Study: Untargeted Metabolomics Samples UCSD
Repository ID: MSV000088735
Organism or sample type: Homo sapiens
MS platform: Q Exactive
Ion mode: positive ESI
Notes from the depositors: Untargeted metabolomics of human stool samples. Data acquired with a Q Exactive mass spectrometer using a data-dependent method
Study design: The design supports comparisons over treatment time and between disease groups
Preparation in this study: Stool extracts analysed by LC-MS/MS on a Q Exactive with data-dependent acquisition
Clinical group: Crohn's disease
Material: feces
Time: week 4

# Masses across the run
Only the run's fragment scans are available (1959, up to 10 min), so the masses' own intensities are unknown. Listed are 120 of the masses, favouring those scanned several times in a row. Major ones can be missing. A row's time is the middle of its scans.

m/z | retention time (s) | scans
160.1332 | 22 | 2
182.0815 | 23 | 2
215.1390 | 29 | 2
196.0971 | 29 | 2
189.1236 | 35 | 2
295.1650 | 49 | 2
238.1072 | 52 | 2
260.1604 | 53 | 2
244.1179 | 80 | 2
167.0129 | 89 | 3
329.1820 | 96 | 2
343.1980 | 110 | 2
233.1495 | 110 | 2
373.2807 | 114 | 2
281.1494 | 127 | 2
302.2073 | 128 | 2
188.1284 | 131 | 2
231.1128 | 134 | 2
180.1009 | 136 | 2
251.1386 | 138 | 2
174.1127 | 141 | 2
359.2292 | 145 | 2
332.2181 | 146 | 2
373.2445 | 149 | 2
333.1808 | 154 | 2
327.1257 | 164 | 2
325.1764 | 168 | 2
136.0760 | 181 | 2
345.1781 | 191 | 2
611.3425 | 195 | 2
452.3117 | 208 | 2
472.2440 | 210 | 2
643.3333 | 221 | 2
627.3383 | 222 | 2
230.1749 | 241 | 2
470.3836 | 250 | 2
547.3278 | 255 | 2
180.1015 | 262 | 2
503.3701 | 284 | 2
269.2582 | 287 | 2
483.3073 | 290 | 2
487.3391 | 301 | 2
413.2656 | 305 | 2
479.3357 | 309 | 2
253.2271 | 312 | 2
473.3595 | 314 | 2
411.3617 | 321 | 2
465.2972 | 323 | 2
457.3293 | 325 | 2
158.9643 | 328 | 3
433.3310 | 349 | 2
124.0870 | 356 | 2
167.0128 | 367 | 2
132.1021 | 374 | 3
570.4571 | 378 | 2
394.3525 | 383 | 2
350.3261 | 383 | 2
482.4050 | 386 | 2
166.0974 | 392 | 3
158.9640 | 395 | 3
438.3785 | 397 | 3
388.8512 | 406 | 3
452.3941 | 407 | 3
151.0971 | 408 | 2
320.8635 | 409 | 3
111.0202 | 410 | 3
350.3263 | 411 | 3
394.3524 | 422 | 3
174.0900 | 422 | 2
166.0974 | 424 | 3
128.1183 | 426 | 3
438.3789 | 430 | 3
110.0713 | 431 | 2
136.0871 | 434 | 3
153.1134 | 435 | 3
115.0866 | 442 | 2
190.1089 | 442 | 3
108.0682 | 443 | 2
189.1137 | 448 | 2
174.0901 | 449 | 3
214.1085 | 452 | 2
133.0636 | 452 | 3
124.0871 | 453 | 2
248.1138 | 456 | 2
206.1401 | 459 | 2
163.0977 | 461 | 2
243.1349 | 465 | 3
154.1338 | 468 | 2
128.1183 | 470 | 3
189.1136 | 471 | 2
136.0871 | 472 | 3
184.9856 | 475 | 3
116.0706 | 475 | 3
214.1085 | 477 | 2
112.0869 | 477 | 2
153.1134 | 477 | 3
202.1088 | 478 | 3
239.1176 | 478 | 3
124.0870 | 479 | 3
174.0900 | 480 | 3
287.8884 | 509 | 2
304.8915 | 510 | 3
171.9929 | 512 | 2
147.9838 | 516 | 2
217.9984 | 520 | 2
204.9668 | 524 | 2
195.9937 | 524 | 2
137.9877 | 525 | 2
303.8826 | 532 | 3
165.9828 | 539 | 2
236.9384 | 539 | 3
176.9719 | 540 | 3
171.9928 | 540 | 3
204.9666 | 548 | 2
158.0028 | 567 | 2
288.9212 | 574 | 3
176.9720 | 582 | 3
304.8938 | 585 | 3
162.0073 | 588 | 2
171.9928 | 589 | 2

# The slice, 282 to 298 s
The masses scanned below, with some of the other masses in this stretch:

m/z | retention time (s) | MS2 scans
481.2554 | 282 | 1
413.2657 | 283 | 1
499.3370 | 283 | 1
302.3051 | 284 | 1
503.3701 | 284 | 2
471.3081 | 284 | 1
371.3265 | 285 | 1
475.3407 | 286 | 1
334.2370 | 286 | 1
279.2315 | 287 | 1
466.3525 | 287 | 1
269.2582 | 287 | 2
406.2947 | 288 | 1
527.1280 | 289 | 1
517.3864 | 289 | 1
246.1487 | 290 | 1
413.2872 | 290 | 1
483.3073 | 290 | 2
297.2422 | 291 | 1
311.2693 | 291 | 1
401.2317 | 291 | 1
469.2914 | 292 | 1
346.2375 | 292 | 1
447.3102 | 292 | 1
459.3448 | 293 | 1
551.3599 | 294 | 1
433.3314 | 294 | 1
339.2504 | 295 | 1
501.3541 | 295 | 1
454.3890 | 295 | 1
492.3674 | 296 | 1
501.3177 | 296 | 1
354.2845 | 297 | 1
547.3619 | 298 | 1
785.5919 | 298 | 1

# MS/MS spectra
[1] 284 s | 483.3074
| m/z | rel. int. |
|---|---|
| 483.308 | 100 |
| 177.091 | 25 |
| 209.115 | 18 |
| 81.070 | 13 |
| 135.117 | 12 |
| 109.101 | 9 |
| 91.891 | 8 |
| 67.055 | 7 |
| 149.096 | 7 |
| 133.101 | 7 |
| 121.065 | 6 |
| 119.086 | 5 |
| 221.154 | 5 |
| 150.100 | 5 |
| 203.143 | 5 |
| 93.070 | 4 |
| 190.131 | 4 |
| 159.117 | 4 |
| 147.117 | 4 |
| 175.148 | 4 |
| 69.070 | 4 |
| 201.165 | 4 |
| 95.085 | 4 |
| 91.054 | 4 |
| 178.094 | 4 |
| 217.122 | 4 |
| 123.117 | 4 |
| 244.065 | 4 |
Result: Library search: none. Formula: undetermined. Small ions: 159.117 C12H15+, 149.096 C10H13O+, 147.117 C11H15+, 135.117 C10H15+, 133.101 C10H13+, 123.117 C9H15+, 121.065 C8H9O+, 119.086 C9H11+, 109.101 C8H13+, 95.085 C7H11+, 93.070 C7H9+, 91.054 C7H7+, 81.070 C6H9+, 69.070 C5H9+, 67.055 C5H7+. Often a marker: 91.054 (benzyl or tropylium); isomers are possible.

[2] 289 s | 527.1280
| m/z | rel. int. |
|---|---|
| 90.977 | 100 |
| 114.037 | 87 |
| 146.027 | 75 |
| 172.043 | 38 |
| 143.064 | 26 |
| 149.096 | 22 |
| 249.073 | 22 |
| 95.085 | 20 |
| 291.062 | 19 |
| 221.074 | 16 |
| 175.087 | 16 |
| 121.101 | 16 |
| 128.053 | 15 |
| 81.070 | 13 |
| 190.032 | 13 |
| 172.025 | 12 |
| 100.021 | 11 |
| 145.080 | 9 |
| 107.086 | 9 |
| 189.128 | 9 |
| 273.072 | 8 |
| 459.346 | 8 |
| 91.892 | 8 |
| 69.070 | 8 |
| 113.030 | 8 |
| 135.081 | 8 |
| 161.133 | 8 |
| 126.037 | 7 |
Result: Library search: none. Formula: undetermined. Small ions: 161.133 C12H17+, 149.096 C10H13O+, 135.081 C9H11O+, 121.101 C9H13+, 107.086 C8H11+, 95.085 C7H11+, 81.070 C6H9+, 69.070 C5H9+.

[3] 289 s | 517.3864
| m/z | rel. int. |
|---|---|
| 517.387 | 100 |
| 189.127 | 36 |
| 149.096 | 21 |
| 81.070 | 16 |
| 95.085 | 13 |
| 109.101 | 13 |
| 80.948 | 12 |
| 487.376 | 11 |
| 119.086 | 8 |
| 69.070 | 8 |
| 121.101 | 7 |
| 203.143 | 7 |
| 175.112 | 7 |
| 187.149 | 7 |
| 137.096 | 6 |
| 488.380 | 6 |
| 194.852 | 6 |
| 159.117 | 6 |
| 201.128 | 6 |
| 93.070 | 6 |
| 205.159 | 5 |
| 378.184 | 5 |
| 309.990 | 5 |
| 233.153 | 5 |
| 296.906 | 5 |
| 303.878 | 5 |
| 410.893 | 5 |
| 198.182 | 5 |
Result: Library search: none. Tentative formulas, best first: C30H54NaO5+, score 0.11. Precursor loses CH2O to 487.376. Small ions: 159.117 C12H15+, 149.096 C10H13O+, 137.096 C9H13O+, 121.101 C9H13+, 119.086 C9H11+, 109.101 C8H13+, 95.085 C7H11+, 93.070 C7H9+, 81.070 C6H9+, 69.070 C5H9+.

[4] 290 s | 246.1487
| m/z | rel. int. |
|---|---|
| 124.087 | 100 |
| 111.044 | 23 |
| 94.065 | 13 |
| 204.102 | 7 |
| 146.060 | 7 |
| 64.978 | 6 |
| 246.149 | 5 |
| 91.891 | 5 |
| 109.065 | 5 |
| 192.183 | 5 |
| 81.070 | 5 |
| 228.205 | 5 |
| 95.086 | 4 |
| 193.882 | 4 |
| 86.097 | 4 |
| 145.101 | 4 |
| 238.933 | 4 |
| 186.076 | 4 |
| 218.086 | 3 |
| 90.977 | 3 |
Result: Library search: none. Formula: undetermined. Small ions: 124.087 C6H10N3+, 111.044 C6H7O2+, 109.065 C7H9O+, 94.065 C6H8N+.

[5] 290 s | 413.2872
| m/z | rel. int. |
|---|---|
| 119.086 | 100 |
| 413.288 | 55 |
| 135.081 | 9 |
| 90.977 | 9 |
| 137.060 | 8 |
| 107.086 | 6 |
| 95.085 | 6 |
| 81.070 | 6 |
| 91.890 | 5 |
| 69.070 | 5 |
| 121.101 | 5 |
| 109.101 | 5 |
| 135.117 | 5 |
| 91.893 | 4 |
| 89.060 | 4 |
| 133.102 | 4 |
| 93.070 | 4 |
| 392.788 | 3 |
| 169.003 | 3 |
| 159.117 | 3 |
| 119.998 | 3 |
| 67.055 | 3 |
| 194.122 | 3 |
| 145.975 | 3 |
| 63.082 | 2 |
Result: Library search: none. Tentative formulas, best first: C21H42NaO6+, score 0.10. Small ions: 137.060 C8H9O2+, 135.081 C9H11O+, 119.086 C9H11+, 107.086 C8H11+, 95.085 C7H11+, 81.070 C6H9+.

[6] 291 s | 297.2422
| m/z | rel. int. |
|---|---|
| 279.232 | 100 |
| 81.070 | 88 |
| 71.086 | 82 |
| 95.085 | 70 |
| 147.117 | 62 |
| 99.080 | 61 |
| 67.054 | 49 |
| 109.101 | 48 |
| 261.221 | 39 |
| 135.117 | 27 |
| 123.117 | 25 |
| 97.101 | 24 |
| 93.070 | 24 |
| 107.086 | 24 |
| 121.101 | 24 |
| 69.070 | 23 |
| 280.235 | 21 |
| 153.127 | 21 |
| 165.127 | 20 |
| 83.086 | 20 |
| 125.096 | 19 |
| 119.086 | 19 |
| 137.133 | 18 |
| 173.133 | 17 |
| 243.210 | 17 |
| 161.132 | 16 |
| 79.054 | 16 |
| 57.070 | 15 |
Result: The ion is C18H33O3+.
Peak formulas, by exact mass: 279.232 = C18H31O2+ loss of H2O; 261.221 = C18H29O+ loss of 2 H2O; 243.210 = C18H27+ loss of 3 H2O; 165.127 = C11H17O+ loss of C7H16O2; 161.132 = C12H17+; 153.127 = C10H17O+ loss of C8H16O2; 147.117 = C11H15+; 137.133 = C10H17+ loss of C8H16O3; 135.117 = C10H15+ loss of C8H18O3; 125.096 = C8H13O+ loss of C10H20O2; 123.117 = C9H15+ loss of C9H18O3; 121.101 = C9H13+ loss of C9H20O3; 119.086 = C9H11+; 109.101 = C8H13+ loss of C10H20O3; 107.086 = C8H11+ loss of C10H22O3; 99.080 = C6H11O+ loss of C12H22O2; 97.101 = C7H13+; 95.085 = C7H11+; 93.070 = C7H9+; 83.086 = C6H11+; 81.070 = C6H9+; 79.054 = C6H7+; 71.086 = C5H11+; 69.070 = C5H9+; 67.054 = C5H7+; 57.070 = C4H9+

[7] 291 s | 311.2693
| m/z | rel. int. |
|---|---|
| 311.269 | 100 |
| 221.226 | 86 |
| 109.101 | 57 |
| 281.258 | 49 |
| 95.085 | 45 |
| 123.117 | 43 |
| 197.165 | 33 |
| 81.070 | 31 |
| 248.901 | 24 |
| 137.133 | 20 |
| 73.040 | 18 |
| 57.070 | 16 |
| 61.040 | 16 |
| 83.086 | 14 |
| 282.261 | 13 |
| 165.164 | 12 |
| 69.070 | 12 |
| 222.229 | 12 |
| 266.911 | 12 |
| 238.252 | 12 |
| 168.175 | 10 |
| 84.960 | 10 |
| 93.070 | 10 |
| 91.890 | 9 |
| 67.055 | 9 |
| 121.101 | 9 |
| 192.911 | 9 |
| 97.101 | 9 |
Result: The ion is C18H35N2O2+.
Peak formulas, by exact mass: 311.269 = C18H35N2O2+ precursor; 281.258 = C17H33N2O+ loss of CH2O; 238.252 = C16H32N+ loss of C2H3NO2; 221.226 = C16H29+ loss of C2H6N2O2; 197.165 = C11H21N2O+ loss of C7H14O; 168.175 = C11H22N+ loss of C7H13NO2; 165.164 = C12H21+ loss of C6H14N2O2; 137.133 = C10H17+ loss of C8H18N2O2; 123.117 = C9H15+ loss of C9H20N2O2; 121.101 = C9H13+ loss of C9H22N2O2; 109.101 = C8H13+; 97.101 = C7H13+; 95.085 = C7H11+; 93.070 = C7H9+; 83.086 = C6H11+; 81.070 = C6H9+; 73.040 = C2H5N2O+; 69.070 = C5H9+; 67.055 = C5H7+; 57.070 = C4H9+

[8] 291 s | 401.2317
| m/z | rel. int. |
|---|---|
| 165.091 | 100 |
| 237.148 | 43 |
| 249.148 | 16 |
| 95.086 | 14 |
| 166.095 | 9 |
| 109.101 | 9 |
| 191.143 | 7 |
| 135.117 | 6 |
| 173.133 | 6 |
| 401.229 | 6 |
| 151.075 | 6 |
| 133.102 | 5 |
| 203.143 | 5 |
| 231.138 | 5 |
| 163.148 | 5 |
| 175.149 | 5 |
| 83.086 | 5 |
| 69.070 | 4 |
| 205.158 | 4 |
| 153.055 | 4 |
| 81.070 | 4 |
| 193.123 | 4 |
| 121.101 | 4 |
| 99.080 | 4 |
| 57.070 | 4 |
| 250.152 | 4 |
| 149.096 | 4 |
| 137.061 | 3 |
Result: Best ion formula, uncertain: C24H33O5+.
Peak formulas, by exact mass: 401.229 = C24H33O5+ precursor; 249.148 = C15H21O3+ loss of C9H12O2; 237.148 = C14H21O3+ loss of C10H12O2; 231.138 = C15H19O2+ loss of C9H14O3; 205.158 = C14H21O+ loss of C10H12O4; 203.143 = C14H19O+ loss of C10H14O4; 193.123 = C12H17O2+; 191.143 = C13H19O+; 175.149 = C13H19+; 173.133 = C13H17+; 165.091 = C10H13O2+; 163.148 = C12H19+; 153.055 = C8H9O3+; 151.075 = C9H11O2+; 135.117 = C10H15+; 133.102 = C10H13+; 121.101 = C9H13+; 109.101 = C8H13+; 95.086 = C7H11+; 83.086 = C6H11+; 81.070 = C6H9+; 69.070 = C5H9+

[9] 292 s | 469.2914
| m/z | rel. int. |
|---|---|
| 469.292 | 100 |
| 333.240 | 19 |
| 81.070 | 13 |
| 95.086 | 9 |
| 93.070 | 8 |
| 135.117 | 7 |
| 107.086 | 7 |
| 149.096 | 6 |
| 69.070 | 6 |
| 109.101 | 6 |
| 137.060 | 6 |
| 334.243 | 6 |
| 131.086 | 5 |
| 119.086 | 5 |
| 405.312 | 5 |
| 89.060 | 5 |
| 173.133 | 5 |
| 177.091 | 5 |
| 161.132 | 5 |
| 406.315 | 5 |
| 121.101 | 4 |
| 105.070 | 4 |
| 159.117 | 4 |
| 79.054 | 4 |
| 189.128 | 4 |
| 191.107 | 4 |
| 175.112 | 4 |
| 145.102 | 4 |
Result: The ion is C27H42NaO5+. Another ion of the same compound would help confirm this.
Peak formulas, by exact mass: 469.292 = C27H42NaO5+ precursor; 333.240 = C19H34NaO3+ loss of C8H8O2; 191.107 = C12H15O2+; 189.128 = C13H17O+; 177.091 = C11H13O2+; 175.112 = C12H15O+; 173.133 = C13H17+; 161.132 = C12H17+; 159.117 = C12H15+; 149.096 = C10H13O+; 145.102 = C11H13+; 137.060 = C8H9O2+; 135.117 = C10H15+; 131.086 = C10H11+; 121.101 = C9H13+; 119.086 = C9H11+; 109.101 = C8H13+; 107.086 = C8H11+; 105.070 = C8H9+; 95.086 = C7H11+; 93.070 = C7H9+; 81.070 = C6H9+; 79.054 = C6H7+; 69.070 = C5H9+

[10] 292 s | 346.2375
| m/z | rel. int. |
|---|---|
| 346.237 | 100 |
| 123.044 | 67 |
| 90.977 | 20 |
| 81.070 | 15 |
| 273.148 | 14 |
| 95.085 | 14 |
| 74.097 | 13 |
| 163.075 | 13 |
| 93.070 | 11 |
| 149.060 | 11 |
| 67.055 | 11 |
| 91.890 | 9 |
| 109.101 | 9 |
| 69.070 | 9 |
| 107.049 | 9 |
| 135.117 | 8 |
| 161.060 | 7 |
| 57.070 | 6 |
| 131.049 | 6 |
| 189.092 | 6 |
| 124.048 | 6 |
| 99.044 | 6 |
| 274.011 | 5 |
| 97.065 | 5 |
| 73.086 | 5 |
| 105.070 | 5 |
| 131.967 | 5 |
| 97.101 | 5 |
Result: Ion C21H32NO3+, likely [M+H]+ of C21H31NO3; structure open.
Candidates for C21H31NO3 [M+H]+, with the chance of each: CC(C)CNC(=O)C=CC=CCCCCCCc1ccc(O)c(O)c1 (in silico): 12%; not listed: 88%
Peak formulas, by exact mass: 346.237 = C21H32NO3+ precursor; 273.148 = C17H21O3+ loss of C4H11N; 189.092 = C12H13O2+ loss of C9H19NO; 163.075 = C10H11O2+ loss of C11H21NO; 161.060 = C10H9O2+ loss of C11H23NO; 149.060 = C9H9O2+ loss of C12H23NO; 135.117 = C10H15+; 131.049 = C9H7O+; 123.044 = C7H7O2+; 109.101 = C8H13+; 107.049 = C7H7O+; 105.070 = C8H9+; 99.044 = C5H7O2+; 97.101 = C7H13+; 97.065 = C6H9O+; 95.085 = C7H11+; 93.070 = C7H9+; 81.070 = C6H9+; 74.097 = C4H12N+; 69.070 = C5H9+; 67.055 = C5H7+; 57.070 = C4H9+

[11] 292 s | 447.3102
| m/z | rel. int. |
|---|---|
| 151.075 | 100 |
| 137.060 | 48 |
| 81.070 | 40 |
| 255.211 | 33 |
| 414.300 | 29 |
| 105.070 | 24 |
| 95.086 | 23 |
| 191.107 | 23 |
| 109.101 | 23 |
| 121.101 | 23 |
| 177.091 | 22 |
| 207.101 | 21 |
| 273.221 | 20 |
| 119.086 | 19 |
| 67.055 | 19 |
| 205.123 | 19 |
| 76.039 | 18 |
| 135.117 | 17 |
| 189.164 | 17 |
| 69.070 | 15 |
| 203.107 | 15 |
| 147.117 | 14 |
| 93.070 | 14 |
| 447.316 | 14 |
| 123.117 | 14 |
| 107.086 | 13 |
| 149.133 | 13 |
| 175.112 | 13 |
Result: The ion is C27H43O5+.
Peak formulas, by exact mass: 273.221 = C19H29O+ loss of C8H14O4; 255.211 = C19H27+ loss of C8H16O5; 207.101 = C12H15O3+; 205.123 = C13H17O2+; 203.107 = C13H15O2+; 191.107 = C12H15O2+; 189.164 = C14H21+; 177.091 = C11H13O2+; 175.112 = C12H15O+; 151.075 = C9H11O2+; 149.133 = C11H17+; 147.117 = C11H15+; 137.060 = C8H9O2+; 135.117 = C10H15+; 123.117 = C9H15+; 121.101 = C9H13+; 119.086 = C9H11+; 109.101 = C8H13+; 107.086 = C8H11+; 105.070 = C8H9+; 95.086 = C7H11+; 93.070 = C7H9+; 81.070 = C6H9+; 69.070 = C5H9+; 67.055 = C5H7+

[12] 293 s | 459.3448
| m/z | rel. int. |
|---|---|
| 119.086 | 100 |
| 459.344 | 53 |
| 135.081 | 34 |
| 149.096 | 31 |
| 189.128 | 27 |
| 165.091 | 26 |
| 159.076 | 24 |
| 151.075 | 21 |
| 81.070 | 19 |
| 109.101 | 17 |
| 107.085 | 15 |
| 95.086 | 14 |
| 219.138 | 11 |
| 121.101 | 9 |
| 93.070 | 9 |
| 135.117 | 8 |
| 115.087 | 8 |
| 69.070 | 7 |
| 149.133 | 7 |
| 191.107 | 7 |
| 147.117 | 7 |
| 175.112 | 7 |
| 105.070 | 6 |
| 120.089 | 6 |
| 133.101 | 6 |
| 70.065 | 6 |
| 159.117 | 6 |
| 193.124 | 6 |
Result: Ion C27H48NaO4+, likely [M+Na]+ of C27H48O4; structure open. Another ion of the same compound would help confirm this.
Peak formulas, by exact mass: 459.344 = C27H48NaO4+ precursor; 219.138 = C14H19O2+; 191.107 = C12H15O2+; 189.128 = C13H17O+; 175.112 = C12H15O+; 165.091 = C10H13O2+; 159.117 = C12H15+; 151.075 = C9H11O2+; 149.133 = C11H17+; 149.096 = C10H13O+; 147.117 = C11H15+; 135.117 = C10H15+; 135.081 = C9H11O+; 133.101 = C10H13+; 121.101 = C9H13+; 119.086 = C9H11+; 109.101 = C8H13+; 107.085 = C8H11+; 105.070 = C8H9+; 95.086 = C7H11+; 93.070 = C7H9+; 81.070 = C6H9+; 69.070 = C5H9+

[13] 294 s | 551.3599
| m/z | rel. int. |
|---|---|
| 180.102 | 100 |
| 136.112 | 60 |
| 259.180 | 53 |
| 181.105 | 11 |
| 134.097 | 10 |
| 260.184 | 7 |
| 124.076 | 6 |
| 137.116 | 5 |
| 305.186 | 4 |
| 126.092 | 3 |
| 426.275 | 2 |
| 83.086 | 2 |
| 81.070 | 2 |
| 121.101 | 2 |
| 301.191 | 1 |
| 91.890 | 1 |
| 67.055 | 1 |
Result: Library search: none. Formula: undetermined. Small ions: 136.112 C9H14N+, 134.097 C9H12N+, 124.076 C7H10NO+.

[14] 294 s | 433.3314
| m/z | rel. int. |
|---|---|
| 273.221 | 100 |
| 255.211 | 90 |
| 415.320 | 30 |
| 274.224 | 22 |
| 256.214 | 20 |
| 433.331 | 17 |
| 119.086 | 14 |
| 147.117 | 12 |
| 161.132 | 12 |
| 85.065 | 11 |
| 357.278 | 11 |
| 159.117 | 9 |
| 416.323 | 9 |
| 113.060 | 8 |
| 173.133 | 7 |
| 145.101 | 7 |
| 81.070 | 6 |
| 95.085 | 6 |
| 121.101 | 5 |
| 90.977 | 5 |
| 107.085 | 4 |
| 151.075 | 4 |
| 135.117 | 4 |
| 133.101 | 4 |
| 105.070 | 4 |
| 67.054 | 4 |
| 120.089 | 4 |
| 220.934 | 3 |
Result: [M+H]+ of C27H44O4; a weak lead is Barbourgenin, CC1C2C(CC3C4CCC5CC(O)CCC5(C)C4CCC32C)OC12CCC(CO)CO2 or something close to it.
Peak formulas, by exact mass: 433.331 = C27H45O4+ precursor; 415.320 = C27H43O3+ loss of H2O; 357.278 = C24H37O2+ loss of C3H8O2; 273.221 = C19H29O+ loss of C8H16O3; 255.211 = C19H27+ loss of C8H18O4; 173.133 = C13H17+; 161.132 = C12H17+; 159.117 = C12H15+; 151.075 = C9H11O2+; 147.117 = C11H15+; 145.101 = C11H13+; 135.117 = C10H15+; 133.101 = C10H13+; 121.101 = C9H13+; 119.086 = C9H11+; 113.060 = C6H9O2+; 107.085 = C8H11+; 105.070 = C8H9+; 95.085 = C7H11+; 85.065 = C5H9O+; 81.070 = C6H9+

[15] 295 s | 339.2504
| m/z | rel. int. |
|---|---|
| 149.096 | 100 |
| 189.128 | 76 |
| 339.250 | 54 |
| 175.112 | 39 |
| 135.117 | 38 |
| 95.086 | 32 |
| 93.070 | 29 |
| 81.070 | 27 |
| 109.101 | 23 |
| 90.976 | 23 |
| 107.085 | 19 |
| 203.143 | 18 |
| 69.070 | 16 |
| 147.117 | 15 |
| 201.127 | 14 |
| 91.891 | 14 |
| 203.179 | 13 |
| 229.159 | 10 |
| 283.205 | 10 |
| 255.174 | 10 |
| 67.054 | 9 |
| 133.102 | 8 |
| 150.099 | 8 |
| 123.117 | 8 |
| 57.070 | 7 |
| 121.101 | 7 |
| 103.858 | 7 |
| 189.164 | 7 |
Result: [M+Na]+ of C18H36O4; a weak lead is 9,10-Dihydroxystearic acid, CCCCCCCCC(O)C(O)CCCCCCCC(=O)O or something close to it. A better scan would help confirm this.
Peak formulas, by exact mass: 339.250 = C18H36NaO4+ precursor; 203.179 = C15H23+; 149.096 = C10H13O+; 147.117 = C11H15+; 135.117 = C10H15+; 133.102 = C10H13+; 123.117 = C9H15+; 121.101 = C9H13+; 109.101 = C8H13+; 107.085 = C8H11+; 95.086 = C7H11+; 93.070 = C7H9+; 81.070 = C6H9+; 69.070 = C5H9+; 67.054 = C5H7+; 57.070 = C4H9+

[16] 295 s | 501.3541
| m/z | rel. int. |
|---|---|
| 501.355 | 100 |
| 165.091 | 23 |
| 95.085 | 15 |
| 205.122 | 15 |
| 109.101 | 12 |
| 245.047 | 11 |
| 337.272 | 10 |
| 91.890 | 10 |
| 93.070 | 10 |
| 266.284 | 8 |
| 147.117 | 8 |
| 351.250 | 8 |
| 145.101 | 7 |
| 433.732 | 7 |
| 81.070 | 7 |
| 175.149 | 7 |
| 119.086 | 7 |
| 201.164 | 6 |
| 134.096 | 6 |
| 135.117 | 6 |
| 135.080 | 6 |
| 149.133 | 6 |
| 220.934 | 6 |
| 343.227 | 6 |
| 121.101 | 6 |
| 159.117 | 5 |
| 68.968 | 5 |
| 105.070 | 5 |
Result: Ion C29H50NaO5+, likely [M+Na]+ of C29H50O5; structure open. Class: Prenol lipids. Another ion of the same compound would help confirm this.
Peak formulas, by exact mass: 501.355 = C29H50NaO5+ precursor; 351.250 = C19H36NaO4+ loss of C10H14O; 337.272 = C19H38NaO3+ loss of C10H12O2; 205.122 = C13H17O2+; 201.164 = C15H21+; 175.149 = C13H19+; 165.091 = C10H13O2+; 159.117 = C12H15+; 149.133 = C11H17+; 147.117 = C11H15+; 145.101 = C11H13+; 135.117 = C10H15+; 135.080 = C9H11O+; 121.101 = C9H13+; 119.086 = C9H11+; 109.101 = C8H13+; 105.070 = C8H9+; 95.085 = C7H11+; 93.070 = C7H9+; 81.070 = C6H9+

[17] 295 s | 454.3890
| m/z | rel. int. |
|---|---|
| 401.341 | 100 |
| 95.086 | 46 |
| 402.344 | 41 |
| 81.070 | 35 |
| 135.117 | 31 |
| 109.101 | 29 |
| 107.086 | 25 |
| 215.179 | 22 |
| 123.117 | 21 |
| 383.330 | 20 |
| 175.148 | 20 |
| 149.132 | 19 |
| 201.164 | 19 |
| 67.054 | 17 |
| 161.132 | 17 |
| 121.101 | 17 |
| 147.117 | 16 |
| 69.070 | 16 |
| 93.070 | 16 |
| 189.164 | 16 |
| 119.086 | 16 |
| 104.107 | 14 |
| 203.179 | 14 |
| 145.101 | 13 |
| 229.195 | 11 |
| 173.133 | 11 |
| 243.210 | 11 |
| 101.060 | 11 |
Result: Appears at about the same time as scan 12, and together they fit one molecule, C27H48O4, as [M+Na]+ there and [M+NH4]+ here. So this ion is probably C27H52NO4+.
Peak formulas, by exact mass: 401.341 = C27H45O2+ loss of 2 H2O + NH3; 383.330 = C27H43O+; 243.210 = C18H27+; 229.195 = C17H25+; 215.179 = C16H23+; 203.179 = C15H23+; 201.164 = C15H21+; 189.164 = C14H21+; 175.148 = C13H19+; 173.133 = C13H17+; 161.132 = C12H17+; 149.132 = C11H17+; 147.117 = C11H15+; 145.101 = C11H13+; 135.117 = C10H15+; 123.117 = C9H15+; 121.101 = C9H13+; 119.086 = C9H11+; 109.101 = C8H13+; 107.086 = C8H11+; 101.060 = C5H9O2+; 95.086 = C7H11+; 93.070 = C7H9+; 81.070 = C6H9+; 69.070 = C5H9+; 67.054 = C5H7+

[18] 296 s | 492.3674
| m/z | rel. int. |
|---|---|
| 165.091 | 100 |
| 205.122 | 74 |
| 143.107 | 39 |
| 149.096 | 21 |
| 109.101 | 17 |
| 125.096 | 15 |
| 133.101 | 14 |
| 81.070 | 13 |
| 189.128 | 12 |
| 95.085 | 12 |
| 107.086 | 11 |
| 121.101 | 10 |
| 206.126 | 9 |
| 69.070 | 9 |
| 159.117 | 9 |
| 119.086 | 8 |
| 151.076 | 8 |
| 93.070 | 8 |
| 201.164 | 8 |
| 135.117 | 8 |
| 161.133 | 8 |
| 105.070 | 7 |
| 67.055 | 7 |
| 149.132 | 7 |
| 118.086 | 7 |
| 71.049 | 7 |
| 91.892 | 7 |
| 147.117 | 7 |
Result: Best ion formula, uncertain: C29H50NO5+.
Peak formulas, by exact mass: 205.122 = C13H17O2+; 201.164 = C15H21+; 189.128 = C13H17O+; 165.091 = C10H13O2+; 161.133 = C12H17+; 159.117 = C12H15+; 151.076 = C9H11O2+; 149.132 = C11H17+; 149.096 = C10H13O+; 147.117 = C11H15+; 143.107 = C8H15O2+; 135.117 = C10H15+; 133.101 = C10H13+; 125.096 = C8H13O+; 121.101 = C9H13+; 119.086 = C9H11+; 109.101 = C8H13+; 107.086 = C8H11+; 105.070 = C8H9+; 95.085 = C7H11+; 93.070 = C7H9+; 81.070 = C6H9+; 71.049 = C4H7O+; 69.070 = C5H9+; 67.055 = C5H7+

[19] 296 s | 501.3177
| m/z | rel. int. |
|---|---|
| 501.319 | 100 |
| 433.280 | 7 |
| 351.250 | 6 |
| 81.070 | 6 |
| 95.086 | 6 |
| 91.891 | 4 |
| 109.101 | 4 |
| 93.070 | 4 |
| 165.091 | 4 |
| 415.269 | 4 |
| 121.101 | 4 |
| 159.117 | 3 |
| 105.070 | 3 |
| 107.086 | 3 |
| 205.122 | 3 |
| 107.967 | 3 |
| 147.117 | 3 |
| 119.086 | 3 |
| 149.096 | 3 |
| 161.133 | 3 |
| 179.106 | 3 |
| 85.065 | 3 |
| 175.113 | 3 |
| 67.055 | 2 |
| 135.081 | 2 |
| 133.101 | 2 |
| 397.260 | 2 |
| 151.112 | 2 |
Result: Ion C28H46NaO6+, likely [M+Na]+ of C28H46O6; structure open. Another ion of the same compound would help confirm this.
Peak formulas, by exact mass: 501.319 = C28H46NaO6+ precursor; 351.250 = C19H36NaO4+ loss of C9H10O2; 205.122 = C13H17O2+; 179.106 = C11H15O2+; 165.091 = C10H13O2+; 161.133 = C12H17+; 159.117 = C12H15+; 151.112 = C10H15O+; 149.096 = C10H13O+; 147.117 = C11H15+; 135.081 = C9H11O+; 133.101 = C10H13+; 121.101 = C9H13+; 119.086 = C9H11+; 109.101 = C8H13+; 107.086 = C8H11+; 105.070 = C8H9+; 95.086 = C7H11+; 93.070 = C7H9+; 85.065 = C5H9O+; 81.070 = C6H9+; 67.055 = C5H7+

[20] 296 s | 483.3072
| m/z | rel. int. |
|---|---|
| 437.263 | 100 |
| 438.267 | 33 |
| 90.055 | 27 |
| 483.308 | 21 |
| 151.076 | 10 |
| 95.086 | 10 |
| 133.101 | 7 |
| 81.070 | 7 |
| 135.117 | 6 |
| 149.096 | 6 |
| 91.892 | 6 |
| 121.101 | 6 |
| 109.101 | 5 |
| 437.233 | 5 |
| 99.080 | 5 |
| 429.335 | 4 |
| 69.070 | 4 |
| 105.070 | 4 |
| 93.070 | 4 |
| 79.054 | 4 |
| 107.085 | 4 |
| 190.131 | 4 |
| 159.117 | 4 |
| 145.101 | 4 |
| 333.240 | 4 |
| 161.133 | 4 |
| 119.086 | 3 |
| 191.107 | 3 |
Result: Best ion formula, uncertain: C28H44NaO5+. A better scan would help confirm this.

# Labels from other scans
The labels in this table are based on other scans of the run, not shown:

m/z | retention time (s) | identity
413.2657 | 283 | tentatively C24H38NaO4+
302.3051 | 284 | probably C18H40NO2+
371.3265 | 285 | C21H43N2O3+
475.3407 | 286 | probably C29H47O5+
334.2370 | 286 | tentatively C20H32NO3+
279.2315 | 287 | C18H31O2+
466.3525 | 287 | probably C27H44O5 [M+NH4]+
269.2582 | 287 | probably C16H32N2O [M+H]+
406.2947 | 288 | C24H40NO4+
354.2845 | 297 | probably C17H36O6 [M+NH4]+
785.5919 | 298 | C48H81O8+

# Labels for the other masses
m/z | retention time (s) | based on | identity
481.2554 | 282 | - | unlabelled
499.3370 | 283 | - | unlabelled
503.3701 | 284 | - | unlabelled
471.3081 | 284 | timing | probably [M+Na]+ of the molecule that gives 466.3525 (C27H44O5)
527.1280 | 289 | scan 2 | unlabelled
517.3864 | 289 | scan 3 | unlabelled
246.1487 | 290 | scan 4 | unlabelled
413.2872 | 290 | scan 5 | unlabelled
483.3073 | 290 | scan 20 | tentatively C28H44NaO5+
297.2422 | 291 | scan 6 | C18H33O3+
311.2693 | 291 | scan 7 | C18H35N2O2+
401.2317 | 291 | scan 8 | tentatively C24H33O5+
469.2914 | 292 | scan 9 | probably C27H42NaO5+
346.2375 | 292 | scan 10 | probably C21H31NO3 [M+H]+
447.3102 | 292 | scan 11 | C27H43O5+
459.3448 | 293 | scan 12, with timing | probably [M+Na]+ of the molecule that gives 454.3890 (C27H48O4)
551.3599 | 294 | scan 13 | unlabelled
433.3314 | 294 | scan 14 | tentatively Barbourgenin or an isomer, C27H44O4 [M+H]+
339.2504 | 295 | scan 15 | tentatively 9,10-Dihydroxystearic acid or an isomer, C18H36O4 [M+Na]+
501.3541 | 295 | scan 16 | probably C29H50O5 [M+Na]+
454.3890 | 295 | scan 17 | probably C27H48O4 [M+NH4]+
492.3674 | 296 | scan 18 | tentatively C29H50NO5+
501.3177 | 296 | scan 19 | probably C28H46O6 [M+Na]+
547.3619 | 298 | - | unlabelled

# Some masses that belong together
- At 287 s, 2 masses probably come from one molecule, C27H44O5: 466.3525 [M+NH4]+ and 471.3081 [M+Na]+.
- At 295 s, 2 masses probably come from one molecule, C27H48O4: 454.3890 [M+NH4]+ and 459.3448 [M+Na]+.